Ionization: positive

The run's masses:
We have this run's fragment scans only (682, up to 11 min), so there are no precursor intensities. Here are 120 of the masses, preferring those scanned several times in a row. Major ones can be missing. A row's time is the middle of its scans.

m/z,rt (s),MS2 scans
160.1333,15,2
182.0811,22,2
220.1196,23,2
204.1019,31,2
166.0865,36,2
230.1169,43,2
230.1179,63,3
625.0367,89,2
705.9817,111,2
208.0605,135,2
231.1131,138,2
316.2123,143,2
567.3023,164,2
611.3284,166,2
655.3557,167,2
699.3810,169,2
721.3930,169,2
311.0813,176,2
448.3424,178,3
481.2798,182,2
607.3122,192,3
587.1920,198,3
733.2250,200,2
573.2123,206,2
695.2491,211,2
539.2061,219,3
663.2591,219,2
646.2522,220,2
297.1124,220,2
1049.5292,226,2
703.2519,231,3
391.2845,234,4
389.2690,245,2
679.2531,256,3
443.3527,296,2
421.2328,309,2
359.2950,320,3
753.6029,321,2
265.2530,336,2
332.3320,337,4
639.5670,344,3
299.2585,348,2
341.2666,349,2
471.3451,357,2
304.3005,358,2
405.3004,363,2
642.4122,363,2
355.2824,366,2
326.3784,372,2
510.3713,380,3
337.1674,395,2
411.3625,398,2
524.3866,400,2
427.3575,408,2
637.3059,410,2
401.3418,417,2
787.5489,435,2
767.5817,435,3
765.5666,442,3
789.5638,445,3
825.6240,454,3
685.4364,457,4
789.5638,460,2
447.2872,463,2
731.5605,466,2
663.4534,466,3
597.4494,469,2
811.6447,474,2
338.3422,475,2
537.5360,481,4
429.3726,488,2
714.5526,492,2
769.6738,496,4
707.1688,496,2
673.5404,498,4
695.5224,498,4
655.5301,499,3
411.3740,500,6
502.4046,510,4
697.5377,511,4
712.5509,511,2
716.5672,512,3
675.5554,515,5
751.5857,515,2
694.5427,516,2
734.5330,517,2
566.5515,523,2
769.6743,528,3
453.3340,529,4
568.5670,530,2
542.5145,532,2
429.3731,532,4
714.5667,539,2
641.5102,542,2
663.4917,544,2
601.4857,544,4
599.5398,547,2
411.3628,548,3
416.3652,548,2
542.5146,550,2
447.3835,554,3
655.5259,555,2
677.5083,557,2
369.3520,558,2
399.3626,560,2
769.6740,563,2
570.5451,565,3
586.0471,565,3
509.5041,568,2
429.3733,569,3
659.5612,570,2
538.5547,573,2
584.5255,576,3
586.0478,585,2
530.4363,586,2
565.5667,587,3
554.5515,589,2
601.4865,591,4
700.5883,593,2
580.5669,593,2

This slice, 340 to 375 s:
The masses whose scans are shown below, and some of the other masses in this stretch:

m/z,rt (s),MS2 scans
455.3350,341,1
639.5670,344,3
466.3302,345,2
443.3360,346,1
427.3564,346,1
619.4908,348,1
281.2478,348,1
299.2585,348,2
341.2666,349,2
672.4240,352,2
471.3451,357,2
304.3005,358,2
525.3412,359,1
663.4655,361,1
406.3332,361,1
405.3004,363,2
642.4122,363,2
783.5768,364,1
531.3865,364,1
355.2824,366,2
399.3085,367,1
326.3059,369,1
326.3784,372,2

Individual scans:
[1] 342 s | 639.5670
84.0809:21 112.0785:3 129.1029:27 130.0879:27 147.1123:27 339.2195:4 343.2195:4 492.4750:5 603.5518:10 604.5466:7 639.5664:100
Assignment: Best ion formula, uncertain: C38H75N2O5+. The call may need more than this one scan. Confidence 0.53.
Peaks:
  84.0809: C5H10N+
  129.1029: C6H13N2O+
  147.1123: C6H15N2O2+
  639.5664: precursor

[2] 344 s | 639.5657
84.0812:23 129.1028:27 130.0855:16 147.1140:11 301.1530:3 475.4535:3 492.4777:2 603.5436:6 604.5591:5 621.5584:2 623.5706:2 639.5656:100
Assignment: C38H75N2O5+; most likely C38H74N2O5 as [M+H]+. No structure assigned. Confidence 0.96.
Chance of each structure for C38H74N2O5 [M+H]+:
  NCCCCC(NC(=O)CCCCCCCCCCCCCCCCCCCCCCCCCCCCCCC(=O)O)C(=O)O (in silico) (7%)
  CCCCCCCCCCCCCCCC(=O)OC(CCCCCCCCCCCCC)CC(=O)NC(CCCCN)C(=O)O (in silico) (6%)
  other (87%)
Peaks:
  84.0812: C5H10N+
  129.1028: C6H13N2O+
  130.0855: C6H12NO2+
  475.4535: C32H59O2+
  492.4777: C32H62NO2+
  621.5584: C38H73N2O4+
  639.5656: precursor

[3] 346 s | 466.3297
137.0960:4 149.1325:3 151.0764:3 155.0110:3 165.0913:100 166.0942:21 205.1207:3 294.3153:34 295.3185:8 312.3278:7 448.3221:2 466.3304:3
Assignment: A weak lead: LPE O-18:1, C23H48NO6P, [M+H]+. Another ion of the same compound would help confirm this. Confidence 0.52.
Peaks:
  165.0913: C10H13O2+
  294.3153: C20H40N+
  312.3278: C20H42NO+
  466.3304: precursor

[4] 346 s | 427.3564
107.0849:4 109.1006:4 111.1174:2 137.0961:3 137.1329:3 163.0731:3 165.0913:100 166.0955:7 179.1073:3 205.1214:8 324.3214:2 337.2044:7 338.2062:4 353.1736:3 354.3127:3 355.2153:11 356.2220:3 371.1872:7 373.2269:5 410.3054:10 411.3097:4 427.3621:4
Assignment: Best ion formula, uncertain: C29H47O2+. This scan alone may not settle the call. Confidence 0.85.
Peaks:
  165.0913: C10H13O2+
  427.3621: precursor

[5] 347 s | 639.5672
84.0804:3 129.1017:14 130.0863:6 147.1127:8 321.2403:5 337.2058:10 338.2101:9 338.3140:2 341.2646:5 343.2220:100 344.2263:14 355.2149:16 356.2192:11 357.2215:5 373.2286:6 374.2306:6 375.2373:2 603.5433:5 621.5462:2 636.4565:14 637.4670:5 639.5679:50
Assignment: C38H75N2O5+; most likely C38H74N2O5 as [M+H]+. No structure assigned. This scan alone may not settle the call. Confidence 0.89.
Chance of each structure for C38H74N2O5 [M+H]+:
  NCCCCC(NC(=O)CCCCCCCCCCCCCCCCCCCCCCCCCCCCCCC(=O)O)C(=O)O (in silico) (5%)
  CCCCCCCCCCCCCCCC(=O)OC(CCCCCCCCCCCCC)CC(=O)NC(CCCCN)C(=O)O (in silico) (5%)
  other (90%)
Peaks:
  129.1017: C6H13N2O+
  130.0863: C6H12NO2+
  147.1127: C6H15N2O2+
  343.2220: C17H31N2O5+
  639.5679: precursor

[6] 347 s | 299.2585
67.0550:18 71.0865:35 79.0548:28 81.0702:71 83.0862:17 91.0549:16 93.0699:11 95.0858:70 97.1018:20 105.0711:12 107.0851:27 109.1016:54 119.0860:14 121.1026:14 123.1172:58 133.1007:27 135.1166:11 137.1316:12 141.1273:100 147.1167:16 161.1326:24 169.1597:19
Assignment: [M+H]+ of C18H34O3; best candidate, uncertain: 10-Oxooctadecanoic acid, CCCCCCCCC(=O)CCCCCCCCC(=O)O. Confidence 0.65. Class: Fatty Acyls.
Chance of each structure for C18H34O3 [M+H]+:
  10-Oxooctadecanoic acid, CCCCCCCCC(=O)CCCCCCCCC(=O)O (65%)
  other (35%)
Peaks:
  67.0550: C5H7+
  71.0865: C5H11+
  79.0548: C6H7+
  81.0702: C6H9+
  83.0862: C6H11+
  91.0549: C7H7+
  93.0699: C7H9+
  95.0858: C7H11+
  97.1018: C7H13+
  107.0851: C8H11+
  109.1016: C8H13+
  119.0860: C9H11+
  123.1172: C9H15+
  133.1007: C10H13+
  135.1166: C10H15+
  141.1273: C9H17O+
  147.1167: C11H15+
  161.1326: C12H17+
  169.1597: C11H21O+

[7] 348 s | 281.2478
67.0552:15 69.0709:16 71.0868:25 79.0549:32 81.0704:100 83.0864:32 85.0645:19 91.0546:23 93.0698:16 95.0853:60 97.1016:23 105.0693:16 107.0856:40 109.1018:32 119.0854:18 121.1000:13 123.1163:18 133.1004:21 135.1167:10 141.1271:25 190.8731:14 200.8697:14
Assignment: Elutes with scan 6, and the two masses fit one molecule, C18H34O3, as [M+H]+ there and [M+H-H2O]+ here. A weak lead: FA 18:1;O, C18H34O3, [M+H-H2O]+. Confidence 0.56.
Peaks:
  67.0552: C5H7+
  69.0709: C5H9+
  79.0549: C6H7+
  81.0704: C6H9+
  83.0864: C6H11+
  85.0645: C5H9O+
  91.0546: C7H7+
  93.0698: C7H9+
  95.0853: C7H11+
  97.1016: C7H13+
  105.0693: C8H9+
  107.0856: C8H11+
  109.1018: C8H13+
  119.0854: C9H11+
  123.1163: C9H15+
  133.1004: C10H13+
  135.1167: C10H15+
  141.1271: C9H17O+

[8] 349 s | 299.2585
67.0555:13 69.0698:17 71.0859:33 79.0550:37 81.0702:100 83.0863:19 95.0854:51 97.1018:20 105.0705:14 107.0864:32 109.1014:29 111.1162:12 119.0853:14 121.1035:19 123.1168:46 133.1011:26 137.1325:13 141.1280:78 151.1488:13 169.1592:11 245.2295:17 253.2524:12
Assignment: [M+H]+ of C18H34O3; best candidate, uncertain: 10-Oxooctadecanoic acid, CCCCCCCCC(=O)CCCCCCCCC(=O)O. Confidence 0.65. Class: Fatty Acyls.
Chance of each structure for C18H34O3 [M+H]+:
  10-Oxooctadecanoic acid, CCCCCCCCC(=O)CCCCCCCCC(=O)O (65%)
  other (35%)
Peaks:
  69.0698: C5H9+
  71.0859: C5H11+
  79.0550: C6H7+
  81.0702: C6H9+
  83.0863: C6H11+
  95.0854: C7H11+
  97.1018: C7H13+
  105.0705: C8H9+
  107.0864: C8H11+
  109.1014: C8H13+
  111.1162: C8H15+
  119.0853: C9H11+
  123.1168: C9H15+
  133.1011: C10H13+
  137.1325: C10H17+
  141.1280: C9H17O+
  151.1488: C11H19+
  169.1592: C11H21O+
  253.2524: C17H33O+

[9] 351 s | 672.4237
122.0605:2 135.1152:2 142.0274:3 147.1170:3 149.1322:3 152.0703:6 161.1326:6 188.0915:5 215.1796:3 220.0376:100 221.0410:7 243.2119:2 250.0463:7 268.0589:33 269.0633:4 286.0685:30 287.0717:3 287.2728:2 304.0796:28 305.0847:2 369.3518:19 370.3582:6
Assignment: Best ion formula, uncertain: C35H63NO9P+. Confidence 0.66.
Peaks:
  152.0703: C8H10NO2+
  161.1326: C12H17+
  188.0915: C8H14NO4+
  220.0376: C7H11NO5P+
  268.0589: C8H15NO7P+
  286.0685: C8H17NO8P+
  304.0796: C8H19NO9P+
  369.3518: C27H45+

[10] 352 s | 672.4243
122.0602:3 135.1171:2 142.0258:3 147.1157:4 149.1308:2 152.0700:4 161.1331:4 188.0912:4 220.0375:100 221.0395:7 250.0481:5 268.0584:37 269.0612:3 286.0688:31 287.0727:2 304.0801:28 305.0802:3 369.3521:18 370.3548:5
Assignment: Best ion formula, uncertain: C35H63NO9P+. Confidence 0.66.
Peaks:
  161.1331: C12H17+
  220.0375: C7H11NO5P+
  250.0481: C8H13NO6P+
  268.0584: C8H15NO7P+
  286.0688: C8H17NO8P+
  304.0801: C8H19NO9P+
  369.3521: C27H45+

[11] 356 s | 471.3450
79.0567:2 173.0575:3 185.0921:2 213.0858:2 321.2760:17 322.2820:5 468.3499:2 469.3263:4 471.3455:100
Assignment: Best ion formula, uncertain: C28H48NaO4+. This scan alone may not settle the call. Confidence 0.69.
Peaks:
  173.0575: C9H10NaO2+
  321.2760: C19H38NaO2+
  471.3455: precursor

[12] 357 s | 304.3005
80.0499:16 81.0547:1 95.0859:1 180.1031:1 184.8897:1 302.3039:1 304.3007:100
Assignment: Ion formula C21H38N+; adduct and structure open. Confidence 0.97. Class: Pyridines and derivatives. This scan alone may not settle the call.
Peaks:
  80.0499: C5H6N+
  95.0859: C7H11+
  304.3007: precursor

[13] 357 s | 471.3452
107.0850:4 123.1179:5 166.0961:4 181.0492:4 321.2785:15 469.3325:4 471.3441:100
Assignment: Best ion formula, uncertain: C28H48NaO4+. This scan alone may not settle the call. Confidence 0.72.
Peaks:
  107.0850: C8H11+
  123.1179: C9H15+
  181.0492: C9H9O4+
  321.2785: C21H37O2+
  471.3441: precursor

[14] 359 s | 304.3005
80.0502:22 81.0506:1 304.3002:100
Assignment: [M]+ of C21H38N: Cetylpyridinium, CCCCCCCCCCCCCCCC[n+]1ccccc1, or an isomer much like it. Confidence 0.91. Class: Pyridines and derivatives.
Peaks:
  80.0502: C5H6N+
  304.3002: precursor

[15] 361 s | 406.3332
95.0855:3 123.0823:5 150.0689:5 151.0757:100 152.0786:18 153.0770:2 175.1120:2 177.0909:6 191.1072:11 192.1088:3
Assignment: Ranked ion formulas (unconfirmed): C25H44NO3+, score 0.38.

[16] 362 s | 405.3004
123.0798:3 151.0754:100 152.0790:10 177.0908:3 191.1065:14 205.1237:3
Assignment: [M+H]+ of C25H40O4; probably 11'-Carboxy-gamma-chromanol, Cc1c(O)cc2c(c1C)OC(C)(CCCC(C)CCCC(C)CCC(=O)O)CC2 or a near isomer. Confidence 0.71. Class: Prenol lipids.
Peaks:
  151.0754: C9H11O2+
  191.1065: C12H15O2+

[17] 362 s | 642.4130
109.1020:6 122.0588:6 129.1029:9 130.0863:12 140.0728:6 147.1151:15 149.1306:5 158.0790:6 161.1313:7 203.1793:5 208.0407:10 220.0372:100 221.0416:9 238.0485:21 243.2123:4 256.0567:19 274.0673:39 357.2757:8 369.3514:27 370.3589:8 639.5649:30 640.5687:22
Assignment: Fragments with one fitting formula: 130.0863 C6H12NO2+, 129.1029 C6H13N2O+, 109.1020 C8H13+.

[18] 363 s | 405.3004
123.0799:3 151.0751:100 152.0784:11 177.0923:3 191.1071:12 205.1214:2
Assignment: [M+H]+ of C25H40O4; probably 11'-Carboxy-gamma-chromanol, Cc1c(O)cc2c(c1C)OC(C)(CCCC(C)CCCC(C)CCC(=O)O)CC2 or a near isomer. Confidence 0.71. Class: Prenol lipids.
Peaks:
  151.0751: C9H11O2+
  191.1071: C12H15O2+

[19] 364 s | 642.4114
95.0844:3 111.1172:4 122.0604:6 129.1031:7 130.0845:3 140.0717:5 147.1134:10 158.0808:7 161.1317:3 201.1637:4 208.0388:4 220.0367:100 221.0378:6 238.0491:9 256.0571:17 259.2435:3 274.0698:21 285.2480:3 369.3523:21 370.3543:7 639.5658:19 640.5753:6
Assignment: Fragments with one fitting formula: 147.1134 C6H15N2O2+, 122.0604 C7H8NO+.

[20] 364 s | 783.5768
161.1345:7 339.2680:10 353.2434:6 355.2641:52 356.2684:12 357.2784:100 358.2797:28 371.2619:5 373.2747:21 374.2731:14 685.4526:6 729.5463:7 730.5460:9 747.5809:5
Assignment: [M+H]+ of C48H78O8; a weak lead is CC(CCC(=O)O)C1CCC2C3C(O)CC4CC(OC(=O)CCC(C)C5CCC6C7C(O)CC8CC(O)CCC8(C)C7CC(O)C56C)CCC4(C)C3CCC12C or something close to it. Confidence 0.51.
Chance of each structure for C48H78O8 [M+H]+:
  CC(CCC(=O)O)C1CCC2C3C(O)CC4CC(OC(=O)CCC(C)C5CCC6C7C(O)CC8CC(O)CCC8(C)C7CC(O)C56C)CCC4(C)C3CCC12C (24%)
  CC(CCC(=O)OC1CCC2(C)C(C1)CC(O)C1C2CC(O)C2(C)C(C(C)CCC(=O)O)CCC12)C1CCC2C3CCC4CC(O)CCC4(C)C3CC(O)C12C (12%)
  CC(CCC(=O)OC1CCC2(C)C(C1)CC(O)C1C2CC(O)C2(C)C(C(C)CCC(=O)O)CCC12)C1CCC2C3C(O)CC4CC(O)CCC4(C)C3CCC12C (7%)
  other (57%)
Peaks:
  339.2680: C24H35O+
  355.2641: C24H35O2+
  357.2784: C24H37O2+
  373.2747: C24H37O3+
  729.5463: C48H73O5+

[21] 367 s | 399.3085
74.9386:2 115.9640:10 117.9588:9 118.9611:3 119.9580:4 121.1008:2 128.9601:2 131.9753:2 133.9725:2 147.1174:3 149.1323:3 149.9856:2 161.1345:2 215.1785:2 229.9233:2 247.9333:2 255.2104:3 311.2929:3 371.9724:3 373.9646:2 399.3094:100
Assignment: Fragments with one fitting formula: 149.1323 C11H17+, 147.1174 C11H15+, 121.1008 C9H13+.

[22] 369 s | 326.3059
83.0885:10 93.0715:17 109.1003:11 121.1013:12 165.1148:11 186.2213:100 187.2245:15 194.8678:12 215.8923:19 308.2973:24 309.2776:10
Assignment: Ion formula C20H40NO2+; adduct and structure open.

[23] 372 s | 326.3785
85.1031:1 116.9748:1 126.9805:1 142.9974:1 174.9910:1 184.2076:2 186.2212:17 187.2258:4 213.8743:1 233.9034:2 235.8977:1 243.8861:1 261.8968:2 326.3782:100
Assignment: [M]+ of C22H48N; a weak lead is Didecyl-dimethylammonium, CCCCCCCCCC[N+](C)(C)CCCCCCCCCC or something close to it. Confidence 0.58. Class: Organonitrogen compounds. This scan alone may not settle the call.
Peaks:
  186.2212: C12H28N+
  326.3782: precursor

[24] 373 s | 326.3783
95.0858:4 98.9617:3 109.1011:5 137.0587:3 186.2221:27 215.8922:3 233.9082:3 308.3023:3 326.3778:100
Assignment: [M]+ of C22H48N; a weak lead is Didecyl-dimethylammonium, CCCCCCCCCC[N+](C)(C)CCCCCCCCCC or something close to it. Confidence 0.62. Class: Organonitrogen compounds.
Peaks:
  186.2221: C12H28N+
  326.3778: precursor

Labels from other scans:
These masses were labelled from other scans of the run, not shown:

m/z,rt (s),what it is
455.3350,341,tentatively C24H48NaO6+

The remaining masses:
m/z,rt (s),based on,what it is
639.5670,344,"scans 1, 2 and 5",probably C38H74N2O5 [M+H]+
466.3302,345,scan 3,"tentatively LPE O-18:1, C23H48NO6P [M+H]+"
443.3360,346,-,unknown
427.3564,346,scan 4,tentatively C29H47O2+
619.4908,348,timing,probably [2M+Na]+ of the molecule that gives 299.2585 (tentatively 10-Oxooctadecanoic acid)
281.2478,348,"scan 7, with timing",probably [M+H-H2O]+ of the molecule that gives 299.2585 (tentatively 10-Oxooctadecanoic acid)
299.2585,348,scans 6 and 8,"tentatively 10-Oxooctadecanoic acid, C18H34O3 [M+H]+"
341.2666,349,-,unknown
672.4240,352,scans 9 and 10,tentatively C35H63NO9P+
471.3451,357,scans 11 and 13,tentatively C28H48NaO4+
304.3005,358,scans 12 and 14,"Cetylpyridinium or an isomer, C21H38N [M]+, usually a lab contaminant"
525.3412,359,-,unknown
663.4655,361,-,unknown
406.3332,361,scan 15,unknown
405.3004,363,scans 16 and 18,"likely 11'-Carboxy-gamma-chromanol or an isomer, C25H40O4 [M+H]+"
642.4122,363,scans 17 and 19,unknown
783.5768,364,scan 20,"tentatively CC(CCC(=O)O)C1CCC2C3C(O)CC4CC(OC(=O)CCC(C)C5CCC6C7C(O)CC8CC(O)CCC8(C)C7CC(O)C56C)CCC4(C)C3CCC12C or an isomer, C48H78O8 [M+H]+"
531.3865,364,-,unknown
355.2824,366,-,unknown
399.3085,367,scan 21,unknown
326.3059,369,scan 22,probably C20H40NO2+
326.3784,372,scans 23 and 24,"tentatively Didecyl-dimethylammonium or an isomer, C22H48N [M]+, usually a lab contaminant"

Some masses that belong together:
- At 348 s, 3 masses probably come from one molecule, tentatively 10-Oxooctadecanoic acid (C18H34O3): 299.2585 [M+H]+, 281.2478 [M+H-H2O]+ and 619.4908 [2M+Na]+.